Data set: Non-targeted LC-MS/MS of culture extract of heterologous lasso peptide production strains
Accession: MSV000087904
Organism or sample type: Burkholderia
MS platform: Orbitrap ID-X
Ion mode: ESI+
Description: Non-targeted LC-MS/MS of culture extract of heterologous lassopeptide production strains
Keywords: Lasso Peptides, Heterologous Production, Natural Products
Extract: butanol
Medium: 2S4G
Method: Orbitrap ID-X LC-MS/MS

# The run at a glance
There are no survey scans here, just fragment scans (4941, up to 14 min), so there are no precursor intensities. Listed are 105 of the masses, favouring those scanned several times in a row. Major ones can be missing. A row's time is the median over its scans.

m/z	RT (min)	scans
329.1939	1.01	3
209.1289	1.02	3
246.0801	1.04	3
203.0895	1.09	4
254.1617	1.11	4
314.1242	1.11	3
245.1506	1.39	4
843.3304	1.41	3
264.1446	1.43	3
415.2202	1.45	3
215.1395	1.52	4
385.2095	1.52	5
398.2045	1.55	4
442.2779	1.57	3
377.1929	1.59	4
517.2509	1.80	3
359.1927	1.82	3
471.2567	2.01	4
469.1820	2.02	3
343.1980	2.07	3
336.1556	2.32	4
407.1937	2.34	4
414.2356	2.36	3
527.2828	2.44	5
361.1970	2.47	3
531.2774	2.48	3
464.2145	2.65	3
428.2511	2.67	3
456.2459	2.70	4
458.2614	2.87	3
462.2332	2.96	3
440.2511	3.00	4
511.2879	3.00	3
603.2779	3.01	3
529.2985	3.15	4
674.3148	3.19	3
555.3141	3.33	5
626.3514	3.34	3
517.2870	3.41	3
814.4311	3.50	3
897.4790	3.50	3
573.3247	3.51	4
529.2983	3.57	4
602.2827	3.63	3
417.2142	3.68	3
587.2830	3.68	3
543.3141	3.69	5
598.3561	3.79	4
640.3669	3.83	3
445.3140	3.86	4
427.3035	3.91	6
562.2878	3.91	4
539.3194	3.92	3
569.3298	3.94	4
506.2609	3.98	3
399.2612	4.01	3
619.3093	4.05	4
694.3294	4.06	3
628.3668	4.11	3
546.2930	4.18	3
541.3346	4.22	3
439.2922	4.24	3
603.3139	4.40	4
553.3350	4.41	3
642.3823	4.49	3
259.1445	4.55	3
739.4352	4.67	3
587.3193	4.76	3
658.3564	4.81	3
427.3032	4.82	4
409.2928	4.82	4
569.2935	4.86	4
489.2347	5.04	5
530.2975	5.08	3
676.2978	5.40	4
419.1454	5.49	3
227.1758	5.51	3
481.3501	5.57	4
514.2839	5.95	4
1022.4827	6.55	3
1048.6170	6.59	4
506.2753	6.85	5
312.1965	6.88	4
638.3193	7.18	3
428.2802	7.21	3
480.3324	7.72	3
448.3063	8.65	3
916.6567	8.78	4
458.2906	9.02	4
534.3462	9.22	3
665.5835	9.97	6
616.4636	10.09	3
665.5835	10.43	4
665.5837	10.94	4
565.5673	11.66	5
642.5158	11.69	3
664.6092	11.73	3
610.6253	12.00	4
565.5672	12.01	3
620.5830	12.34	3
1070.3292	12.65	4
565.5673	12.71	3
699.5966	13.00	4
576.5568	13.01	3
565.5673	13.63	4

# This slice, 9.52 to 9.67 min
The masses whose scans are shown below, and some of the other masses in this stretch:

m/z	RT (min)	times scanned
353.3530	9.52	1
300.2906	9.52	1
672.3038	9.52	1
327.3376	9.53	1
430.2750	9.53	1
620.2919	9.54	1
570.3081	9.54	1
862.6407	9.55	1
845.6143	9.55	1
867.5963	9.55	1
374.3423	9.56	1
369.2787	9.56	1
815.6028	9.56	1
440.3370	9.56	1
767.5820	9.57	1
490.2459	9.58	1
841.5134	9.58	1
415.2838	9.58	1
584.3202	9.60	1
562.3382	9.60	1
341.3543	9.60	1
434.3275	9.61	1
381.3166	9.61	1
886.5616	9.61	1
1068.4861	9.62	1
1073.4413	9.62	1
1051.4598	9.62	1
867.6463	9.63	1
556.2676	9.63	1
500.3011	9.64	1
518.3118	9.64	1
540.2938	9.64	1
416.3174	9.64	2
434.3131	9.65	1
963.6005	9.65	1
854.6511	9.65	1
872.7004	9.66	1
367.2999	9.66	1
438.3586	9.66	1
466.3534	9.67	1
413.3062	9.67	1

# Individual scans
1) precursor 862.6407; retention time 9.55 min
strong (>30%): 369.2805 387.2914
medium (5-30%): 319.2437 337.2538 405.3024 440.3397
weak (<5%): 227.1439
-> Composition C50H88NO10+; not identified further. Another ion of the same compound would help confirm this.

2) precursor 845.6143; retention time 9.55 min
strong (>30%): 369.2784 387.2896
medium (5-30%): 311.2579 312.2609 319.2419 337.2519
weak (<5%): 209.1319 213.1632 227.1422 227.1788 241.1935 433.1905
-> Composition C50H85O10+; not identified further. Confidence 1.00.
Peaks: 213.1632 C16H21+; 311.2579 C19H35O3+; 319.2419 C24H31+; 337.2519 C24H33O+; 369.2784 C25H37O2+; 387.2896 C25H39O3+

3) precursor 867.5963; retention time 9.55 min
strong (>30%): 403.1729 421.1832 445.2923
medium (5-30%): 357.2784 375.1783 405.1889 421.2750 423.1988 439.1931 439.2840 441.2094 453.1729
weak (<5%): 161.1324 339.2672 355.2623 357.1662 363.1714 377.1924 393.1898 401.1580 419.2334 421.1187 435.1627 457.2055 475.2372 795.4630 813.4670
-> Composition C50H84NaO10+; not identified further. Another ion of the same compound would help confirm this. Confidence 0.98.
Peaks: 357.2784 C24H37O2+; 375.1783 C19H28NaO6+; 403.1729 C20H28NaO7+; 405.1889 C20H30NaO7+; 421.1832 C20H30NaO8+; 421.2750 C28H37O3+; 423.1988 C20H32NaO8+; 439.1931 C20H32NaO9+; 439.2840 C28H39O4+; 441.2094 C20H34NaO9+; 445.2923 C25H42NaO5+; 453.1729 C20H30NaO10+

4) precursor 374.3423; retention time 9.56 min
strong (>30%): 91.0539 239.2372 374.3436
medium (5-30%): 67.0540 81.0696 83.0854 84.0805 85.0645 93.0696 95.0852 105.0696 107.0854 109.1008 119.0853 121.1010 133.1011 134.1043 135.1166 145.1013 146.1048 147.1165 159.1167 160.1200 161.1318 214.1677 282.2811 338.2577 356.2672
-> Ion C25H44NO+, likely [M]+ of C25H44NO; structure open. Confidence 0.71.
Peaks: 67.0540 C5H7+; 81.0696 C6H9+; 83.0854 C6H11+; 84.0805 C5H10N+; 85.0645 C5H9O+; 91.0539 C7H7+; 93.0696 C7H9+; 95.0852 C7H11+; 105.0696 C8H9+; 107.0854 C8H11+; 109.1008 C8H13+; 119.0853 C9H11+; 121.1010 C9H13+; 133.1011 C10H13+; 135.1166 C10H15+; 145.1013 C11H13+; 147.1165 C11H15+; 159.1167 C12H15+; 161.1318 C12H17+; 239.2372 C16H31O+ (C9H13N lost); 374.3436 C25H44NO+ precursor
Ranked candidates for C25H44NO [M]+: CCCCCCCCCCCC(=O)CCCC[N+](C)(C)Cc1ccccc1 (in silico) 0.12; CCCCCCCCCCCCC(=O)CCC[N+](C)(C)Cc1ccccc1 (in silico) 0.08; not listed 0.80

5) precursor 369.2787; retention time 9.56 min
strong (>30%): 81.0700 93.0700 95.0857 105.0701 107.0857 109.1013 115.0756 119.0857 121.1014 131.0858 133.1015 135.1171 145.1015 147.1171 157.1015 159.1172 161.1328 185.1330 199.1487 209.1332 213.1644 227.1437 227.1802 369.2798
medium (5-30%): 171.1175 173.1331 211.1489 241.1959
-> Composition C25H37O2+; not identified further. Confidence 1.00.
Peaks: 81.0700 C6H9+; 93.0700 C7H9+; 95.0857 C7H11+; 105.0701 C8H9+; 107.0857 C8H11+; 109.1013 C8H13+; 115.0756 C6H11O2+; 119.0857 C9H11+; 121.1014 C9H13+; 131.0858 C10H11+; 133.1015 C10H13+; 135.1171 C10H15+; 145.1015 C11H13+; 147.1171 C11H15+; 157.1015 C12H13+; 159.1172 C12H15+; 161.1328 C12H17+; 171.1175 C13H15+ (C12H22O2 lost); 173.1331 C13H17+ (C12H20O2 lost); 185.1330 C14H17+ (C11H20O2 lost); 199.1487 C15H19+ (C10H18O2 lost); 209.1332 C16H17+ (C9H20O2 lost); 211.1489 C16H19+ (C9H18O2 lost); 213.1644 C16H21+ (C9H16O2 lost); 227.1437 C16H19O+ (C9H18O lost); 227.1802 C17H23+ (C8H14O2 lost); 241.1959 C18H25+ (C7H12O2 lost); 369.2798 C25H37O2+ precursor

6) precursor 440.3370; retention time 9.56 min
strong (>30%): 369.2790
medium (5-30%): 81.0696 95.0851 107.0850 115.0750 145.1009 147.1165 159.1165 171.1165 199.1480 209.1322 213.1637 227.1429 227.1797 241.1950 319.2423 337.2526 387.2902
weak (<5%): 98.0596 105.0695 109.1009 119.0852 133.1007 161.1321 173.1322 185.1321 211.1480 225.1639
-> Tentative: Cholic Acid, Methyl Ester (C25H42O5, [M+NH4]+), COC(=O)CCC(C)C1CCC2C3C(O)CC4CC(O)CCC4(C)C3CC(O)C12C, or a close isomer.
Peaks: 115.0750 C6H11O2+; 159.1165 C12H15+; 199.1480 C15H19+; 209.1322 C16H17+; 213.1637 C16H21+; 241.1950 C18H25+; 337.2526 C24H33O+; 369.2790 C25H37O2+; 387.2902 C25H39O3+ (2 H2O + NH3 lost)

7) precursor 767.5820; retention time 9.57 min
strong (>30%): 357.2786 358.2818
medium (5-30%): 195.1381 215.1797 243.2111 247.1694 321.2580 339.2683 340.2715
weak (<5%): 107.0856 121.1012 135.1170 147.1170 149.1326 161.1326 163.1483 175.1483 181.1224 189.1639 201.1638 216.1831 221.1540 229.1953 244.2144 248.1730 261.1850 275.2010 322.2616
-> Ion C48H79O7+, likely [M+H]+ of C48H78O7; structure open. Confidence 0.88.
Peaks: 135.1170 C10H15+; 149.1326 C11H17+; 161.1326 C12H17+; 195.1381 C12H19O2+; 215.1797 C16H23+; 221.1540 C14H21O2+; 243.2111 C18H27+; 247.1694 C16H23O2+; 275.2010 C18H27O2+; 321.2580 C24H33+; 339.2683 C24H35O+; 357.2786 C24H37O2+
Ranked candidates for C48H78O7 [M+H]+: CC(CCC(=O)OC1CCC2(C)C(C1)CC(O)C1C2CCC2(C)C(C(C)CCC(=O)O)CCC12)C1CCC2C3C(O)CC4CC(O)CCC4(C)C3CCC12C 0.12; CC(CCC(=O)OC1CCC2(C)C(CCC3C2CC(O)C2(C)C(C(C)CCC(=O)O)CCC32)C1)C1CCC2C3CCC4CC(O)CCC4(C)C3CC(O)C12C 0.08; CC(CCC(=O)O)C1CCC2C3C(O)CC4CC(OC(=O)CCC(C)C5CCC6C7CCC8CC(O)CCC8(C)C7CC(O)C56C)CCC4(C)C3CCC12C 0.03; CC(CCC(=O)OC1CCC2(C)C(C1)CC(O)C1C2CCC2(C)C(C(C)CCC(=O)O)CCC12)C1CCC2C3CC(O)C4CC(O)CCC4(C)C3CCC12C 0.03; CC(CCC(=O)OC1CC2CC(O)CCC2(C)C2CCC3(C)C(C(C)CCC(=O)O)CCC3C12)C1CCC2C3C(O)CC4CC(O)CCC4(C)C3CCC12C 0.03; not listed 0.71

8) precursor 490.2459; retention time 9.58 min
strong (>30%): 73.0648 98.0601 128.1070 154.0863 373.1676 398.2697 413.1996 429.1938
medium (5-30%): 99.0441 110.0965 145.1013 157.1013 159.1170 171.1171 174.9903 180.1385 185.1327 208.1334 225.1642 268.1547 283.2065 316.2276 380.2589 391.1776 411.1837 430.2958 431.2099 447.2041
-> Low-mass fragments fit 171.1171 C13H15+, 159.1170 C12H15+, 157.1013 C12H13+, 154.0863 C8H12NO2+, 145.1013 C11H13+, 128.1070 C7H14NO+, 110.0965 C7H12N+, 99.0441 C5H7O2+, 98.0601 C5H8NO+, 73.0648 C4H9O+.

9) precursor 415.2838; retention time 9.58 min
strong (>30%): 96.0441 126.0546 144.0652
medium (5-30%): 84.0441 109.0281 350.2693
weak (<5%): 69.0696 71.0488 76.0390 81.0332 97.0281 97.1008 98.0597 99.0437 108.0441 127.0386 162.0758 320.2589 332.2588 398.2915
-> Low-mass fragments fit 144.0652 C6H10NO3+, 126.0546 C6H8NO2+, 96.0441 C5H6NO+, 84.0441 C4H6NO+.

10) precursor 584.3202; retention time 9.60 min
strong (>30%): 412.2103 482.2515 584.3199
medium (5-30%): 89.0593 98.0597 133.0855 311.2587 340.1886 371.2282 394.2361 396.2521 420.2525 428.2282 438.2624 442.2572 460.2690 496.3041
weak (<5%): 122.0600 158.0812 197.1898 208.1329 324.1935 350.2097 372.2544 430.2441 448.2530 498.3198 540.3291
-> Ion C31H47NNaO8+, likely [M+Na]+ of C31H47NO8; structure open. Confidence 0.98.
Peaks: 98.0597 C5H8NO+; 122.0600 C7H8NO+; 158.0812 C7H12NO3+; 197.1898 C13H25O+; 208.1329 C12H18NO2+; 311.2587 C19H35O3+; 324.1935 C19H27NNaO2+; 340.1886 C19H27NNaO3+; 350.2097 C21H29NNaO2+; 372.2544 C23H34NO3+; 394.2361 C23H33NNaO3+ (C8H14O5 lost); 412.2103 C22H31NNaO5+ (C9H16O3 lost); 420.2525 C25H35NNaO3+ (C6H12O5 lost); 428.2282 C21H34NO8+ (C10H13Na lost); 430.2441 C21H36NO8+ (C10H11Na lost); 438.2624 C25H37NNaO4+ (C6H10O4 lost); 442.2572 C24H37NNaO5+ (C7H10O3 lost); 482.2515 C26H37NNaO6+ (C5H10O2 lost); 496.3041 C28H43NNaO5+ (C3H4O3 lost); 498.3198 C28H45NNaO5+ (C3H2O3 lost); 540.3291 C30H47NNaO6+ (CO2 lost); 584.3199 C31H47NNaO8+ precursor

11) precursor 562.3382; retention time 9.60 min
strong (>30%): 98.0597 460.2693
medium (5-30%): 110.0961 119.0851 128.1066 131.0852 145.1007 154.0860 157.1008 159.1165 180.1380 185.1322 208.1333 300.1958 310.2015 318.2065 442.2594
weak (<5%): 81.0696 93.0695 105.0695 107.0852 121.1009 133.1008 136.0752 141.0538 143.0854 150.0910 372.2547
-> Appears at about the same time as scan 10, and together they fit one molecule, C31H47NO8, as [M+Na]+ there and [M+H]+ here. [M+H]+ of C31H47NO8; a weak lead is CCCC(=O)OC(C)C=CC(=O)NC1CC(C)C(CC=C(C)C=CC2CC3(CO3)CC(CC(=O)OC)O2)OC1C or something close to it. Confidence 0.51.
Peaks: 93.0695 C7H9+; 98.0597 C5H8NO+; 105.0695 C8H9+; 107.0852 C8H11+; 110.0961 C7H12N+; 119.0851 C9H11+; 128.1066 C7H14NO+; 131.0852 C10H11+; 133.1008 C10H13+; 136.0752 C8H10NO+; 141.0538 C7H9O3+; 143.0854 C11H11+; 145.1007 C11H13+; 150.0910 C9H12NO+; 154.0860 C8H12NO2+; 157.1008 C12H13+; 159.1165 C12H15+; 180.1380 C11H18NO+; 185.1322 C14H17+; 208.1333 C12H18NO2+; 300.1958 C19H26NO2+; 310.2015 C17H28NO4+; 318.2065 C19H28NO3+; 372.2547 C23H34NO3+ (C8H14O5 lost); 442.2594 C26H36NO5+ (C5H12O3 lost); 460.2693 C26H38NO6+ (C5H10O2 lost)

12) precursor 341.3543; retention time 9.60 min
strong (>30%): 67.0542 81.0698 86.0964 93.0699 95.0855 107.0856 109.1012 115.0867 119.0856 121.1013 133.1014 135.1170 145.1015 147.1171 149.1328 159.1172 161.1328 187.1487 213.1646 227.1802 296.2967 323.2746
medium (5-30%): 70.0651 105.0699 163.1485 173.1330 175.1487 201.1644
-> Ion C21H45N2O+, likely [M+H]+ of C21H44N2O; structure open. A better scan would help confirm this. Confidence 0.74.
Peaks: 67.0542 C5H7+; 70.0651 C4H8N+; 81.0698 C6H9+; 86.0964 C5H12N+; 93.0699 C7H9+; 95.0855 C7H11+; 105.0699 C8H9+; 107.0856 C8H11+; 109.1012 C8H13+; 115.0867 C5H11N2O+; 119.0856 C9H11+; 121.1013 C9H13+; 133.1014 C10H13+; 135.1170 C10H15+; 147.1171 C11H15+; 149.1328 C11H17+; 161.1328 C12H17+; 163.1485 C12H19+; 175.1487 C13H19+

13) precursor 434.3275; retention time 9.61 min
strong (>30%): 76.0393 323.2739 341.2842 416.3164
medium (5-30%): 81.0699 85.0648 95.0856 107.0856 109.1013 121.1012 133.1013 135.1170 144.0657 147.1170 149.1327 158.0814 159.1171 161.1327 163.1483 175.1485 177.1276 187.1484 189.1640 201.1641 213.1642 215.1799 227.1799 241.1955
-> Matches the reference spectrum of Glycolithocholic acid. Formula C26H43NO4, ion [M+H]+, structure CC(CCC(=O)NCC(=O)O)C1CCC2C3CCC4CC(O)CCC4(C)C3CCC12C.
Peaks: 76.0393 C2H6NO2+; 81.0699 C6H9+; 85.0648 C5H9O+; 95.0856 C7H11+; 107.0856 C8H11+; 109.1013 C8H13+; 121.1012 C9H13+; 133.1013 C10H13+; 135.1170 C10H15+; 147.1170 C11H15+; 149.1327 C11H17+; 158.0814 C7H12NO3+ (*C(C)CCC(=O)NCC(=O)O); 159.1171 C12H15+; 161.1327 C12H17+; 163.1483 C12H19+; 175.1485 C13H19+; 187.1484 C14H19+; 189.1640 C14H21+; 201.1641 C15H21+; 213.1642 C16H21+; 215.1799 C16H23+; 227.1799 C17H23+; 241.1955 C18H25+ (C8H19NO4 lost); 323.2739 C24H35+; 341.2842 C24H37O+ (C2H7NO3 lost); 416.3164 C26H42NO3+ (H2O lost)

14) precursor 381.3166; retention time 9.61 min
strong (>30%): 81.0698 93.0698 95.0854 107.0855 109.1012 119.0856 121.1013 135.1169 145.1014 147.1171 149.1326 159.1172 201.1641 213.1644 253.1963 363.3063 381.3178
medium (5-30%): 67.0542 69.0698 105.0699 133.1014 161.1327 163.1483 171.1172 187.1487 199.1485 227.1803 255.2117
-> Neutral losses: H2O to 363.3063. Low-mass fragments fit 171.1172 C13H15+, 163.1483 C12H19+, 161.1327 C12H17+, 159.1172 C12H15+, 149.1326 C11H17+, 147.1171 C11H15+, 145.1014 C11H13+, 135.1169 C10H15+, 133.1014 C10H13+, 121.1013 C9H13+, 119.0856 C9H11+, 109.1012 C8H13+, 107.0855 C8H11+, 105.0699 C8H9+, 95.0854 C7H11+, 93.0698 C7H9+, 81.0698 C6H9+, 69.0698 C5H9+, 67.0542 C5H7+.

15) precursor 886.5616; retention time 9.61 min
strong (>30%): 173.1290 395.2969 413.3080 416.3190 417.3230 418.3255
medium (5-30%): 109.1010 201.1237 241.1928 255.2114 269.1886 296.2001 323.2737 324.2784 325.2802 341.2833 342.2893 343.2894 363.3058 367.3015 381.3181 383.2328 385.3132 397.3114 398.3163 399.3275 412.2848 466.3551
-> Low-mass fragments fit 173.1290 C8H17N2O2+, 109.1010 C8H13+.

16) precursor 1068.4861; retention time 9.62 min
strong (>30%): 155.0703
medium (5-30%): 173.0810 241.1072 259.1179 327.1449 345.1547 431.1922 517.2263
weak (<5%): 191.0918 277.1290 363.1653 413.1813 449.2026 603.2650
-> Ion C48H78NO25+, likely [M+NH4]+ of C48H74O25; structure open. Confidence 0.90.
Peaks: 155.0703 C8H11O3+; 173.0810 C8H13O4+; 241.1072 C12H17O5+; 259.1179 C12H19O6+; 327.1449 C16H23O7+; 345.1547 C16H25O8+; 363.1653 C16H27O9+; 431.1922 C20H31O10+; 517.2263 C24H37O12+
Ranked candidates for C48H74O25 [M+NH4]+: CC(O)CC(=O)OC(C)CC(=O)OC(C)CC(=O)OC(C)CC(=O)OC(C)CC(=O)OC(C)CC(=O)OC(C)CC(=O)OC(C)CC(=O)OC(C)CC(=O)OC(C)CC(=O)OC(C)CC(=O)OC(C)CC(=O)O (in silico) 0.21; not listed 0.79

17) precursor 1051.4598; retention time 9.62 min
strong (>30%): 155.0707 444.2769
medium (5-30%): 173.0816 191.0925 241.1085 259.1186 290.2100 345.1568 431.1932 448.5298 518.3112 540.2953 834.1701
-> Comes out with scan 16, and together they fit one molecule, C48H74O25, as [M+NH4]+ there and [M+H]+ here. That would make the ion C48H75O25+.

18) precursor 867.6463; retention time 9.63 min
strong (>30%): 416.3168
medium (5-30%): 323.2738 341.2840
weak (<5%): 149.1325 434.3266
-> Composition C52H87N2O8+; not identified further. Confidence 1.00.
Peaks: 323.2738 C24H35+; 341.2840 C24H37O+; 416.3168 C26H42NO3+; 434.3266 C26H44NO4+

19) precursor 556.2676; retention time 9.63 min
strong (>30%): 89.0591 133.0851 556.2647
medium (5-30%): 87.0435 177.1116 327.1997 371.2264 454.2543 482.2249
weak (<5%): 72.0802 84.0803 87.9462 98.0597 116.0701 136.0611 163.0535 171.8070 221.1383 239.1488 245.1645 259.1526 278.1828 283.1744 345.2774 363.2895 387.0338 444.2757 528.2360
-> Ion C29H43KNO7+, likely [M+K]+ of C29H43NO7; structure open. Another ion of the same compound would help confirm this. Confidence 0.70.
Peaks: 87.0435 C4H7O2+; 116.0701 C5H10NO2+; 136.0611 C4H10NO4+; 363.2895 C23H39O3+ (C6H4KNO4 lost); 444.2757 C26H38NO5+ (C3H5KO2 lost); 556.2647 C29H43KNO7+ precursor

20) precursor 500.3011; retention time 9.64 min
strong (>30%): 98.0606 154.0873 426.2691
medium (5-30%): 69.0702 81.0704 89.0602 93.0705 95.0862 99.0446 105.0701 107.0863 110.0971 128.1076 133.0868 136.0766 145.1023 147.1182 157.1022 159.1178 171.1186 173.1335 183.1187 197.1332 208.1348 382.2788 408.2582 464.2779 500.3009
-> Best ion formula, uncertain: C29H42NO6+. Confidence 0.63.
Peaks: 69.0702 C5H9+; 81.0704 C6H9+; 93.0705 C7H9+; 95.0862 C7H11+; 99.0446 C5H7O2+; 105.0701 C8H9+; 107.0863 C8H11+; 154.0873 C8H12NO2+; 157.1022 C12H13+; 159.1178 C12H15+; 173.1335 C13H17+; 197.1332 C15H17+; 500.3009 C29H42NO6+ precursor

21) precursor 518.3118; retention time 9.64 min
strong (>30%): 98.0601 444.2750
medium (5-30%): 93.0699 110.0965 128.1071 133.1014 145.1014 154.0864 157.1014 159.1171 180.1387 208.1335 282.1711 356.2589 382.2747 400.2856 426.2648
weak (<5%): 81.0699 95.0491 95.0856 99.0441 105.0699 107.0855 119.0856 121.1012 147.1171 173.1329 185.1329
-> Comes out with scan 19, and together they fit one molecule, C29H43NO7, as [M+K]+ there and [M+H]+ here. [M+H]+ of C29H43NO7; a weak lead is CC(=O)CC1CC2(CO2)CC(C=CC(C)=CCC2OC(C)C(NC(=O)C=CC(C)OC(C)=O)CC2C)O1 or something close to it. Confidence 0.50.
Peaks: 81.0699 C6H9+; 93.0699 C7H9+; 95.0491 C6H7O+; 98.0601 C5H8NO+; 99.0441 C5H7O2+; 105.0699 C8H9+; 107.0855 C8H11+; 110.0965 C7H12N+; 119.0856 C9H11+; 121.1012 C9H13+; 128.1071 C7H14NO+; 133.1014 C10H13+; 145.1014 C11H13+; 147.1171 C11H15+; 154.0864 C8H12NO2+; 157.1014 C12H13+; 159.1171 C12H15+; 180.1387 C11H18NO+; 185.1329 C14H17+; 208.1335 C12H18NO2+; 282.1711 C15H24NO4+; 356.2589 C23H34NO2+ (C6H10O5 lost); 382.2747 C25H36NO2+ (C4H8O5 lost); 400.2856 C25H38NO3+ (C4H6O4 lost); 426.2648 C26H36NO4+ (C3H8O3 lost); 444.2750 C26H38NO5+ (C3H6O2 lost)

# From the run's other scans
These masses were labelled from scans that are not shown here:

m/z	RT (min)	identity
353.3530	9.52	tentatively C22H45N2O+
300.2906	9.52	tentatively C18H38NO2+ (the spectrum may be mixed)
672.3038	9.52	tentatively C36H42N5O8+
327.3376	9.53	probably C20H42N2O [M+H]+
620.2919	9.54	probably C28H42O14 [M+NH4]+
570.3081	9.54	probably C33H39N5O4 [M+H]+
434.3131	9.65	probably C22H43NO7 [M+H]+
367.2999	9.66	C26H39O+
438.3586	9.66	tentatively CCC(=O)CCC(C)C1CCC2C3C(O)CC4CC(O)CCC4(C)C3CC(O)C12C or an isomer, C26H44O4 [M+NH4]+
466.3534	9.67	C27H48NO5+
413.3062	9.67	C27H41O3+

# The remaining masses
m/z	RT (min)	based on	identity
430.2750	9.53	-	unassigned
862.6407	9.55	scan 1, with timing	probably [2M+NH4]+ of the molecule that gives 440.3370 (tentatively Cholic Acid, Methyl Ester or an isomer)
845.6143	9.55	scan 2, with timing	probably [2M+H]+ of the molecule that gives 440.3370 (tentatively Cholic Acid, Methyl Ester or an isomer)
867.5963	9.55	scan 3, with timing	probably [2M+Na]+ of the molecule that gives 440.3370 (tentatively Cholic Acid, Methyl Ester or an isomer)
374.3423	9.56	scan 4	probably C25H44NO [M]+
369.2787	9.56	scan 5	C25H37O2+
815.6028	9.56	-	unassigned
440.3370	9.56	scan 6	tentatively Cholic Acid, Methyl Ester or an isomer, C25H42O5 [M+NH4]+
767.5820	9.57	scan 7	probably C48H78O7 [M+H]+
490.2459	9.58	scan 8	unassigned
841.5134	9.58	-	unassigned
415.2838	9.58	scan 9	unassigned
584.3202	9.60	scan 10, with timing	probably [M+Na]+ of the molecule that gives 562.3382 (C31H47NO8)
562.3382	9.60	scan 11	tentatively CCCC(=O)OC(C)C=CC(=O)NC1CC(C)C(CC=C(C)C=CC2CC3(CO3)CC(CC(=O)OC)O2)OC1C or an isomer, C31H47NO8 [M+H]+
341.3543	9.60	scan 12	probably C21H44N2O [M+H]+
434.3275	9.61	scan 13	putatively Glycolithocholic acid, C26H43NO4 [M+H]+
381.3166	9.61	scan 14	unassigned
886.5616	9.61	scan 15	unassigned
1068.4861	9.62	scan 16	probably C48H74O25 [M+NH4]+
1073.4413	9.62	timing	probably [M+Na]+ of the molecule that gives 1068.4861 (C48H74O25)
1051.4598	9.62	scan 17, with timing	probably [M+H]+ of the molecule that gives 1068.4861 (C48H74O25)
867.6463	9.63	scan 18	C52H87N2O8+
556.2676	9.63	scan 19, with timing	probably [M+K]+ of the molecule that gives 518.3118 (C29H43NO7)
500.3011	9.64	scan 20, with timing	probably [M+H-H2O]+ of the molecule that gives 518.3118 (C29H43NO7)
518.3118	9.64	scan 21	tentatively CC(=O)CC1CC2(CO2)CC(C=CC(C)=CCC2OC(C)C(NC(=O)C=CC(C)OC(C)=O)CC2C)O1 or an isomer, C29H43NO7 [M+H]+
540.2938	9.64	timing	probably [M+Na]+ of the molecule that gives 518.3118 (C29H43NO7)
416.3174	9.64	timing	probably [M+H-H2O]+ of the molecule that gives 434.3275 (putatively Glycolithocholic acid)
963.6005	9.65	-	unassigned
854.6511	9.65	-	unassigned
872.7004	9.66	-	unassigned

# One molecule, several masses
- At 9.56 min, 4 masses probably come from one molecule, tentatively Cholic Acid, Methyl Ester or an isomer (C25H42O5): 440.3370 [M+NH4]+, 845.6143 [2M+H]+, 867.5963 [2M+Na]+ and 862.6407 [2M+NH4]+.
- At 9.60 min, 2 masses probably come from one molecule, tentatively CCCC(=O)OC(C)C=CC(=O)NC1CC(C)C(CC=C(C)C=CC2CC3(CO3)CC(CC(=O)OC)O2)OC1C or an isomer (C31H47NO8): 562.3382 [M+H]+ and 584.3202 [M+Na]+.
- At 9.61 min, 2 masses probably come from one molecule, putatively Glycolithocholic acid (C26H43NO4): 434.3275 [M+H]+ and 416.3174 [M+H-H2O]+.
- At 9.62 min, 3 masses probably come from one molecule, C48H74O25: 1068.4861 [M+NH4]+, 1051.4598 [M+H]+ and 1073.4413 [M+Na]+.
- At 9.64 min, 4 masses probably come from one molecule, tentatively CC(=O)CC1CC2(CO2)CC(C=CC(C)=CCC2OC(C)C(NC(=O)C=CC(C)OC(C)=O)CC2C)O1 or an isomer (C29H43NO7): 518.3118 [M+H]+, 540.2938 [M+Na]+, 556.2676 [M+K]+ and 500.3011 [M+H-H2O]+.